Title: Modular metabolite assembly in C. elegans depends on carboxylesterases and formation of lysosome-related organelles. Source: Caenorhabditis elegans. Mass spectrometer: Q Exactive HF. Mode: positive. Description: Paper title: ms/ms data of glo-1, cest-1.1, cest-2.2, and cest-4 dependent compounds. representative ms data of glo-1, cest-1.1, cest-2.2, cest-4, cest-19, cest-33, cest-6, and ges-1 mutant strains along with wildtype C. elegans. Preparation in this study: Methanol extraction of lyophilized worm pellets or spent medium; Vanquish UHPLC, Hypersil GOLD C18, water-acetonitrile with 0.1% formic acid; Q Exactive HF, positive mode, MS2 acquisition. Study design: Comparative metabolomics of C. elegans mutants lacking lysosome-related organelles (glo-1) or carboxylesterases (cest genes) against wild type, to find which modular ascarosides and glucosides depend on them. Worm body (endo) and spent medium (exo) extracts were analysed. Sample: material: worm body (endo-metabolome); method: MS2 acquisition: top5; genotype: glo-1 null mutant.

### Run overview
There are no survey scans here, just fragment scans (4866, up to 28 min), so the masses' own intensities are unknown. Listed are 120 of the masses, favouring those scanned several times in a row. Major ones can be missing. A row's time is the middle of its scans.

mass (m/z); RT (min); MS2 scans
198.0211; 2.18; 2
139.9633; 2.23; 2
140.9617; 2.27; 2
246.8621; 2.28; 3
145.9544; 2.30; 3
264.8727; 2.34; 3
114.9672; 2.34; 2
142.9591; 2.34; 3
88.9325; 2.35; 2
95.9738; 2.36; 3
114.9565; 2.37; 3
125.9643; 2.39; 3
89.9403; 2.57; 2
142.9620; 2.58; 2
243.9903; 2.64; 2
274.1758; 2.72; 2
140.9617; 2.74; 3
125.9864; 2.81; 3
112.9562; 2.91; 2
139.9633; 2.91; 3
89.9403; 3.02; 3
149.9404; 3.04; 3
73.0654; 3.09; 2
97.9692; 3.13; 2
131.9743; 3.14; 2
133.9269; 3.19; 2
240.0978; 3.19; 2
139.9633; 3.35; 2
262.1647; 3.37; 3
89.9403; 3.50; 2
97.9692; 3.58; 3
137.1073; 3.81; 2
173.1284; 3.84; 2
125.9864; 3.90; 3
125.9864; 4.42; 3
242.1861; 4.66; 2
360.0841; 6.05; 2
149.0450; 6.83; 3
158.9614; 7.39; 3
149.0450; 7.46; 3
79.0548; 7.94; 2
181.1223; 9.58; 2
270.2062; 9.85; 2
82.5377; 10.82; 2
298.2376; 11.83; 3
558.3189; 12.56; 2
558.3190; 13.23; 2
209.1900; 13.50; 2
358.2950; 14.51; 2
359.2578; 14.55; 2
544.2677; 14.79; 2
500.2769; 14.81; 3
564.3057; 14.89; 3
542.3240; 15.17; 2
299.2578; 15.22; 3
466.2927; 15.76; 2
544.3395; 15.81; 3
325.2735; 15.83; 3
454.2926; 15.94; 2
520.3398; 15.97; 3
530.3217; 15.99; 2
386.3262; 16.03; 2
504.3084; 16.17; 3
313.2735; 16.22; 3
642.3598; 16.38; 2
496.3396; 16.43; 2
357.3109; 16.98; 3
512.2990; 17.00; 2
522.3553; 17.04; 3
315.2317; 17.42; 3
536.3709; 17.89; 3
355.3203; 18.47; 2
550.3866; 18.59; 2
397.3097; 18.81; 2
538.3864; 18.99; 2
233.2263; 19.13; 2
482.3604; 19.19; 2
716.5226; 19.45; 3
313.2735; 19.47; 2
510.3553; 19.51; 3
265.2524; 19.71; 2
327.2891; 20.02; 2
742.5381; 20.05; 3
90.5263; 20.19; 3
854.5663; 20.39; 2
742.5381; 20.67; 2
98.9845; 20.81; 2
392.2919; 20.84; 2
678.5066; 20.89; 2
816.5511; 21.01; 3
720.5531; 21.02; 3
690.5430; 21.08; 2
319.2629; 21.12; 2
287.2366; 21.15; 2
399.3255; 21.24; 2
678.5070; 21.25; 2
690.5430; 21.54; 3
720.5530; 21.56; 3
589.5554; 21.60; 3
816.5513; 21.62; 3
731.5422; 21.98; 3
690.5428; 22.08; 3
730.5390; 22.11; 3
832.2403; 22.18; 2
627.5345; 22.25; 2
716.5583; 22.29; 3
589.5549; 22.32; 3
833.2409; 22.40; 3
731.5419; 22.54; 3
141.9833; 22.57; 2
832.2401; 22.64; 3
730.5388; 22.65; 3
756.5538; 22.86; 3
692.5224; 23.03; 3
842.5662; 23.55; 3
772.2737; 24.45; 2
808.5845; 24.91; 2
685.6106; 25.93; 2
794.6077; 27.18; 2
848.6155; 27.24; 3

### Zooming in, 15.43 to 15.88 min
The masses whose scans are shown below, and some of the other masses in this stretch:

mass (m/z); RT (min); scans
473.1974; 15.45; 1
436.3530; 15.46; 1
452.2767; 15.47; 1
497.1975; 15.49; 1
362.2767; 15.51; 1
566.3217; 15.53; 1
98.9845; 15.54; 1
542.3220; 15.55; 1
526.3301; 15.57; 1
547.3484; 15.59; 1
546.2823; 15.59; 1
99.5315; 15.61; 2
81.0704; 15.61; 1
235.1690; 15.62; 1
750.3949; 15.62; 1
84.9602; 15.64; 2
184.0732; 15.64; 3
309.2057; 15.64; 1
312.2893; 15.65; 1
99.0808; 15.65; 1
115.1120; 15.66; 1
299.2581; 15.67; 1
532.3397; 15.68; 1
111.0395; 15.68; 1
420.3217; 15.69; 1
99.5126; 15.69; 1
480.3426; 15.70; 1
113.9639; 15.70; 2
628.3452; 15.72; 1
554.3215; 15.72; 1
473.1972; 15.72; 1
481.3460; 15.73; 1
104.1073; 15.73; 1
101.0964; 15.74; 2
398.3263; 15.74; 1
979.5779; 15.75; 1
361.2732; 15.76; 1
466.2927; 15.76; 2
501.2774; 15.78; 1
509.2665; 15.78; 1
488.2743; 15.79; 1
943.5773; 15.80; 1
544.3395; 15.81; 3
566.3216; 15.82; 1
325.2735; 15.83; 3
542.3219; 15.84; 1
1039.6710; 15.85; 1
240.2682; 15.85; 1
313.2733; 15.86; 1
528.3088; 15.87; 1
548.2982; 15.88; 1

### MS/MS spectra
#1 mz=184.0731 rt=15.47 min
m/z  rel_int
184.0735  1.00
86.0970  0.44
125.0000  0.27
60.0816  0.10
Assigned ions: 125.0000 C2H6O4P+, 86.0970 C5H12N+, 60.0816 C3H10N+. Ion formula C5H15NO4P+; adduct and structure open.

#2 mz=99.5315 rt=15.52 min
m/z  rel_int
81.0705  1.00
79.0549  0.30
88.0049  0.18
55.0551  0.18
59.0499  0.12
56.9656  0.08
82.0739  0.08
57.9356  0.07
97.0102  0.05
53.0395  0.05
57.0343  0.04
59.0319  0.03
No formula scored well. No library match.

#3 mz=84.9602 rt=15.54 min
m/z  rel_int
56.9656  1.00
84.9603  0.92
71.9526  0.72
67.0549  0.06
Likely inorganic or metal-containing ion.

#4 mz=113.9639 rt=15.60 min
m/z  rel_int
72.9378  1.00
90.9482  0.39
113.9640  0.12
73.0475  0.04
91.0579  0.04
Probably not a sample metabolite as such: iron adduct ion, FeC2H4NO+.

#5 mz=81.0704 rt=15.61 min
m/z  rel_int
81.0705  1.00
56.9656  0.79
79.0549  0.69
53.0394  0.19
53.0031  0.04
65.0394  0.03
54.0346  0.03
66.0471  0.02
Losses from the precursor: C2H4 to 53.0394. Fragments with one fitting formula: 79.0549 C6H7+. No formula scored well. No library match.

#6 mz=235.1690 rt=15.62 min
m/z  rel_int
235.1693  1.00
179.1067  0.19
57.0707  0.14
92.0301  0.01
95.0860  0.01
Losses from the precursor: C4H8 to 179.1067. Tentatively 3,5-Ditert-butyl-4-hydroxybenzaldehyde, CC(C)(C)c1cc(C=O)cc(C(C)(C)C)c1O (C15H22O2, [M+H]+).
Possible structures for C15H22O2 [M+H]+ (probability):
3,5-Ditert-butyl-4-hydroxybenzaldehyde, CC(C)(C)c1cc(C=O)cc(C(C)(C)C)c1O (0.59)
3,5-Di-tert-butylsalicylaldehyde, CC(C)(C)c1cc(C=O)c(O)c(C(C)(C)C)c1 (0.06)
something else (0.35)

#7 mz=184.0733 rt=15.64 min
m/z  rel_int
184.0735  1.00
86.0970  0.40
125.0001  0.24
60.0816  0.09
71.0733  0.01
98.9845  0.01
Ion formula C5H15NO4P+; adduct and structure open.

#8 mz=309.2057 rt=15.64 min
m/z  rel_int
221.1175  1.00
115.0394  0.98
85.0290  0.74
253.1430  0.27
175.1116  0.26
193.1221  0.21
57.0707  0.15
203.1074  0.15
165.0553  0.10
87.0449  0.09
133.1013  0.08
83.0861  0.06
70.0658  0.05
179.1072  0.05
Losses from the precursor: C4H8 to 253.1430. Ion C18H29O4+, likely [M+H]+ of C18H28O4; structure open.

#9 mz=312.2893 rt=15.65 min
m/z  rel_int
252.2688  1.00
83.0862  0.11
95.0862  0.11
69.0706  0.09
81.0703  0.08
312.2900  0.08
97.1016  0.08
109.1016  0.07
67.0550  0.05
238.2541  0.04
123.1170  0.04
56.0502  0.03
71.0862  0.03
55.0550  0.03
Assigned product ions: 252.2688 C17H34N+, 95.0862 C7H11+, 83.0862 C6H11+, 69.0706 C5H9+. Ion formula C19H38NO2+; adduct and structure open.

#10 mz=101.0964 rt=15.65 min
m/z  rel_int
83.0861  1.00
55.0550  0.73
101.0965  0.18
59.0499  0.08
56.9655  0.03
Losses from the precursor: H2O to 83.0861, C2H6O to 55.0550. Ion C6H13O+, likely [M+H]+ of C6H12O; structure open.
Possible structures for C6H12O [M+H]+ (probability):
Ethyl isopropyl ketone, CCC(=O)C(C)C (0.12)
Methyl isobutyl ketone, CC(=O)CC(C)C (0.03)
something else (0.85)

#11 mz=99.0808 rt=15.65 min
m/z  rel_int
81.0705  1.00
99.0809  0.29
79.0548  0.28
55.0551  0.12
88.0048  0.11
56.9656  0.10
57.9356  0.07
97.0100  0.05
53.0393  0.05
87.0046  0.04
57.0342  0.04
Losses from the precursor: H2O to 81.0705. Fragments: 81.0705 C6H9+, 55.0551 C4H7+, 53.0393 C4H5+. Ion C6H11O+, likely [M+H]+ of C6H10O; structure open.
Possible structures for C6H10O [M+H]+ (probability):
Cyclohexanone, O=C1CCCCC1 (0.10)
something else (0.90)

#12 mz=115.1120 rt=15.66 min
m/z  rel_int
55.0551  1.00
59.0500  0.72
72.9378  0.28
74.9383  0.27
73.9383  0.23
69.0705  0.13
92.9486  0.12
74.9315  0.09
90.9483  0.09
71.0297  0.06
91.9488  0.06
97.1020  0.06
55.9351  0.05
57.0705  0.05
Losses from the precursor: C2H6O to 69.0705, C4H8 to 59.0500. Assigned product ions: 97.1020 C7H13+, 69.0705 C5H9+, 59.0500 C3H7O+, 57.0705 C4H9+, 55.0551 C4H7+. Ion C7H15O+, likely [M+H]+ of C7H14O; structure open.
Possible structures for C7H14O [M+H]+ (probability):
5-Methyl-2-hexanone, CC(=O)CCC(C)C (0.20)
Heptanal, CCCCCCC=O (0.09)
4-methyl-2-hexanone, CCC(C)CC(C)=O (0.06)
3-Heptanone, CCCCC(=O)CC (0.05)
5-Methylhexan-3-one, CCC(=O)CC(C)C (0.03)
something else (0.57)

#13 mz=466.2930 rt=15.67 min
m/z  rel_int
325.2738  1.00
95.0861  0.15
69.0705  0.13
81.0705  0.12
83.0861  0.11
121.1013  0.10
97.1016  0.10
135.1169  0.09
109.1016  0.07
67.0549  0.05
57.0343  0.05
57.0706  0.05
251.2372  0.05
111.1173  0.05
Fragments are those of a lysophosphatidylethanolamine. Mass fits LPE 17:1, C22H44NO7P, as [M+H]+.

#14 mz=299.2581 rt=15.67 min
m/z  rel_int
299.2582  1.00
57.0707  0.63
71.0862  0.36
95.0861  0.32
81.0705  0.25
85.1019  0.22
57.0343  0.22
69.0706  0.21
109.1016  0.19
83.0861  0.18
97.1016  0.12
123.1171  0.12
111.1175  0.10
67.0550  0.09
Probably MG 15:0, C18H36O4, as [M+H-H2O]+.

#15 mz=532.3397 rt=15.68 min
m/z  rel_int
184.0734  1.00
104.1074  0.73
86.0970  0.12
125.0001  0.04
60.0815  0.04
Fragments are those of a lysophosphatidylcholine. Mass fits LPC 19:3, C27H50NO7P, as [M+H]+. Double-bond position and branching are not determined.

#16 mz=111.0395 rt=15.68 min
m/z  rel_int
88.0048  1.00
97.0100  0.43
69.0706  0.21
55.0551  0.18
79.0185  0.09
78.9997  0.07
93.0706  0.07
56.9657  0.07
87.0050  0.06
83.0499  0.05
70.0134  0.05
No formula scored well. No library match.

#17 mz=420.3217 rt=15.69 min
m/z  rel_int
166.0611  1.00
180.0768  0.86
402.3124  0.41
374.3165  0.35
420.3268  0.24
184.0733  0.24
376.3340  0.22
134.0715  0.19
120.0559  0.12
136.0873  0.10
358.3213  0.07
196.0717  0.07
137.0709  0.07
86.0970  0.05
Losses from the precursor: H2O to 402.3124, CO2 to 376.3340. Peaks explained: 402.3124 C24H40N3O2+, 376.3340 C23H42N3O+, 180.0768 C8H10N3O2+, 166.0611 C7H8N3O2+. Tentative composition C24H42N3O3+.

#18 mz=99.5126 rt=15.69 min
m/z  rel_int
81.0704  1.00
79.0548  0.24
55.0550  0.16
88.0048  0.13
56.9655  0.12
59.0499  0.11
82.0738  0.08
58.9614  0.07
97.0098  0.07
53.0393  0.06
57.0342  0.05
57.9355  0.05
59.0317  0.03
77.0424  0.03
No formula scored well. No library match.

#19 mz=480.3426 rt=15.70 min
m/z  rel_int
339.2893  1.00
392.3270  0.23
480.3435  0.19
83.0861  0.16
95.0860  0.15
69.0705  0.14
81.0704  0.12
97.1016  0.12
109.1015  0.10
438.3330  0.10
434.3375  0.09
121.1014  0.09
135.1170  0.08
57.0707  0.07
Ion formula C24H51NO6P+; adduct and structure open.

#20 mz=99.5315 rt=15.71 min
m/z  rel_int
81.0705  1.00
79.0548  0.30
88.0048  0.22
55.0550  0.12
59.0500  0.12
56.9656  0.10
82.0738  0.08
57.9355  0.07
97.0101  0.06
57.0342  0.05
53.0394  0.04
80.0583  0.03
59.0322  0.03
No formula scored well. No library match.

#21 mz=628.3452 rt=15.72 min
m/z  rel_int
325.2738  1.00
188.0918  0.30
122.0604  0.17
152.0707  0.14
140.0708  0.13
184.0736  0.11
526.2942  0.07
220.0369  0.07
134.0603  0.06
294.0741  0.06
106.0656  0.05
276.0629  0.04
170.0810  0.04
Peaks explained: 188.0918 C8H14NO4+, 152.0707 C8H10NO2+, 122.0604 C7H8NO+. Ion C28H55NO12P+, likely [M+H]+ of C28H54NO12P; structure open.

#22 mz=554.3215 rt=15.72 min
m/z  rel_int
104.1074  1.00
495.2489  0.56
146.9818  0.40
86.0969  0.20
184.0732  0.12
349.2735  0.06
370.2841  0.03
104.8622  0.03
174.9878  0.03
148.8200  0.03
Appears at about the same time as scan 15, and together they fit one molecule, C27H50NO7P, as [M+H]+ there and [M+Na]+ here. So this ion is probably C27H50NNaO7P+.

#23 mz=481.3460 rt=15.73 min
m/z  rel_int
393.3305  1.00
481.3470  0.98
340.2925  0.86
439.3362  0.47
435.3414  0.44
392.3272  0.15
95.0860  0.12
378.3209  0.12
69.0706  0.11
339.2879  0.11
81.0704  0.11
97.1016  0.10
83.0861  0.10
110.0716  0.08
Losses from the precursor: CH2O2 to 435.3414. Tentative composition C24H51NO6P+. What was isolated is the M+1 isotope of that ion.

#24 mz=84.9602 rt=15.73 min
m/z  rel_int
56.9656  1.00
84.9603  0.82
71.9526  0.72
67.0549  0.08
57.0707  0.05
Likely inorganic or metal-containing ion. This scan alone may not settle the call.

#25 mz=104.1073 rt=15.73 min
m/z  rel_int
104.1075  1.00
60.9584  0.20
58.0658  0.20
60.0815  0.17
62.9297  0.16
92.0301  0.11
Losses from the precursor: C2H6O to 58.0658. Ion formula C5H14NO+; adduct and structure open.

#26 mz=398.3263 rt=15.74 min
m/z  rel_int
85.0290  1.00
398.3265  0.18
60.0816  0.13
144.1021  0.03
Assigned product ions: 85.0290 C4H5O2+, 60.0816 C3H10N+. Ion formula C23H44NO4+; adduct and structure open. Class: Fatty Acyls.

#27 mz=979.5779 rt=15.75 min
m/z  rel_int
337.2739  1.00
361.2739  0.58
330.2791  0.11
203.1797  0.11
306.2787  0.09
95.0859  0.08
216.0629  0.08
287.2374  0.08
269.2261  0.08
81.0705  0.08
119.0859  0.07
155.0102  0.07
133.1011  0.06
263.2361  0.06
Fragments with one fitting formula: 119.0859 C9H11+, 95.0859 C7H11+, 81.0705 C6H9+. No formula scored well. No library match.

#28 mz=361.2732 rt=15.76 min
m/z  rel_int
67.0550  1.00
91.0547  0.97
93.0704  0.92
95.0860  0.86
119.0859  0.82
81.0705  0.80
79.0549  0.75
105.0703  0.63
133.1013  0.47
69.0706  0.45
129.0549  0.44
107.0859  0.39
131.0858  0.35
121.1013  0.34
Ion formula C23H37O3+; adduct and structure open.

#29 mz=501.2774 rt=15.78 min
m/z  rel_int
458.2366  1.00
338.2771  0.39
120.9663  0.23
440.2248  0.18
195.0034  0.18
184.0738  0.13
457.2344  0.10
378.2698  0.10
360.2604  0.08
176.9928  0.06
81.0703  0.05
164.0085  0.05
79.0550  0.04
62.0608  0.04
Ion formula C23H44NNaO7P+; adduct and structure open. What was isolated is the M+1 isotope of that ion.

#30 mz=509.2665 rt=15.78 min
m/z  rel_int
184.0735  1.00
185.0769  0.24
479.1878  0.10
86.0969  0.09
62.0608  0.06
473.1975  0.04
Fragments with one fitting formula: 86.0969 C5H12N+, 62.0608 C2H8NO+. No formula scored well. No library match.

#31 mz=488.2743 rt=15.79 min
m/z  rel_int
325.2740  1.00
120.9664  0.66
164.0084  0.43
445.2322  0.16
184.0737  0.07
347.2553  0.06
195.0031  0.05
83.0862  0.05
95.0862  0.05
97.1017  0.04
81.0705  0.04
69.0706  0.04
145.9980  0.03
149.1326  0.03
Appears at about the same time as scan 13, and the two masses fit one molecule, C22H44NO7P, as [M+H]+ there and [M+Na]+ here. That would make the ion C22H44NNaO7P+.

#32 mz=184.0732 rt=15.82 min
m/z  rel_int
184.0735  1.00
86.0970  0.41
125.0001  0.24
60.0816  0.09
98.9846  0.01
Fragments: 125.0001 C2H6O4P+, 86.0970 C5H12N+, 60.0816 C3H10N+. Ion formula C5H15NO4P+; adduct and structure open.

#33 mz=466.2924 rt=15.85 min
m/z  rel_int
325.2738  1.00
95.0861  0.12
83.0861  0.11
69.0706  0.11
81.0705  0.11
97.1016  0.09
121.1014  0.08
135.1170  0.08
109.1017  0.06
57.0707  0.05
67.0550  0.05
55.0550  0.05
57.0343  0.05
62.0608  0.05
Lipid: LPE 17:1 (C22H44NO7P, [M+H]+). Double-bond position and branching are not determined.

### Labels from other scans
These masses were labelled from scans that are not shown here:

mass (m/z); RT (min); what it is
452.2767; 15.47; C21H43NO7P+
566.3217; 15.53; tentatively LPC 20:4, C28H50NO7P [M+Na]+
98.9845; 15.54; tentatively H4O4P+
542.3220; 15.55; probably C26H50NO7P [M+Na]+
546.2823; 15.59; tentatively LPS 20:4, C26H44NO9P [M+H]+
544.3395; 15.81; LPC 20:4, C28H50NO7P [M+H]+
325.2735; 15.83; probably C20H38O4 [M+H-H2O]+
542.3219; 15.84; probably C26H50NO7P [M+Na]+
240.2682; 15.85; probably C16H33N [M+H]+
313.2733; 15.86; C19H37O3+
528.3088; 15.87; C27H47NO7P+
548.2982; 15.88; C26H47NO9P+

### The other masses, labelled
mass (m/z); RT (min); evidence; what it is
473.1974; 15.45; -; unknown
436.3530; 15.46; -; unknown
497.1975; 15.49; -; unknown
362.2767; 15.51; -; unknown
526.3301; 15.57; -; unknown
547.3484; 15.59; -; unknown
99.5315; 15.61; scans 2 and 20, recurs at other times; unknown (perhaps background, or a peak's tail)
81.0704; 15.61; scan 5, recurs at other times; unknown (perhaps background, or a peak's tail)
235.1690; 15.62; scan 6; tentatively 3,5-Ditert-butyl-4-hydroxybenzaldehyde, C15H22O2 [M+H]+, usually a lab contaminant
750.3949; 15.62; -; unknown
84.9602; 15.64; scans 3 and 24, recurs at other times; probably an inorganic or metal-containing ion (perhaps background, or a peak's tail)
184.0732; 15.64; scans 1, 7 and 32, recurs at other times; C5H15NO4P+ (perhaps background, or a peak's tail)
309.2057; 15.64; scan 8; probably C18H28O4 [M+H]+
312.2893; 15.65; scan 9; C19H38NO2+
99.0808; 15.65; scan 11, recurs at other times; probably C6H10O [M+H]+ (perhaps background, or a peak's tail)
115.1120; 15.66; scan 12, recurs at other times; probably C7H14O [M+H]+ (perhaps background, or a peak's tail)
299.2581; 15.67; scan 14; likely MG 15:0, C18H36O4 [M+H-H2O]+
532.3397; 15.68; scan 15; LPC 19:3, C27H50NO7P [M+H]+
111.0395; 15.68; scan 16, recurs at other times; unknown (perhaps background, or a peak's tail)
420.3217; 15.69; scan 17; tentatively C24H42N3O3+
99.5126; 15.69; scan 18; unknown
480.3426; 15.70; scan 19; probably C24H51NO6P+
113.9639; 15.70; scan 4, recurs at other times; probably an iron adduct ion (perhaps background, or a peak's tail)
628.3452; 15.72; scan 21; probably C28H54NO12P [M+H]+
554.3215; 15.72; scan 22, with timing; probably [M+Na]+ of the molecule that gives 532.3397 (LPC 19:3)
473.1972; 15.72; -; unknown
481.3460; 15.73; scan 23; perhaps an isotope peak of C24H51NO6P+
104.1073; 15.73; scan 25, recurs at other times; probably C5H14NO+ (perhaps background, or a peak's tail)
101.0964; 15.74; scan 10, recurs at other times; probably C6H12O [M+H]+ (perhaps background, or a peak's tail)
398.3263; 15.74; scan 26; C23H44NO4+
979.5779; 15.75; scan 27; unknown
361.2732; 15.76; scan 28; C23H37O3+
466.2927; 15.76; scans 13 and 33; LPE 17:1, C22H44NO7P [M+H]+
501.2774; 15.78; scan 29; perhaps an isotope peak of C23H44NNaO7P+
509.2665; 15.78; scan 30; unknown
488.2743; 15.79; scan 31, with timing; probably [M+Na]+ of the molecule that gives 466.2927 (LPE 17:1)
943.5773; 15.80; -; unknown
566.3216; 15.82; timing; probably [M+Na]+ of the molecule that gives 544.3395 (LPC 20:4)
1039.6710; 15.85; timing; probably [2M+H]+ of the molecule that gives 542.3219 (C26H50NO7P)

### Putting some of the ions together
- At 15.68 min, 2 masses probably come from one molecule, LPC 19:3 (C27H50NO7P): 532.3397 [M+H]+ and 554.3215 [M+Na]+.
- At 15.76 min, 2 masses probably come from one molecule, LPE 17:1 (C22H44NO7P): 466.2927 [M+H]+ and 488.2743 [M+Na]+.
- At 15.81 min, 2 masses probably come from one molecule, LPC 20:4 (C28H50NO7P): 544.3395 [M+H]+ and 566.3216 [M+Na]+.
- At 15.84 min, 2 masses probably come from one molecule, C26H50NO7P: 542.3219 [M+Na]+ and 1039.6710 [2M+H]+.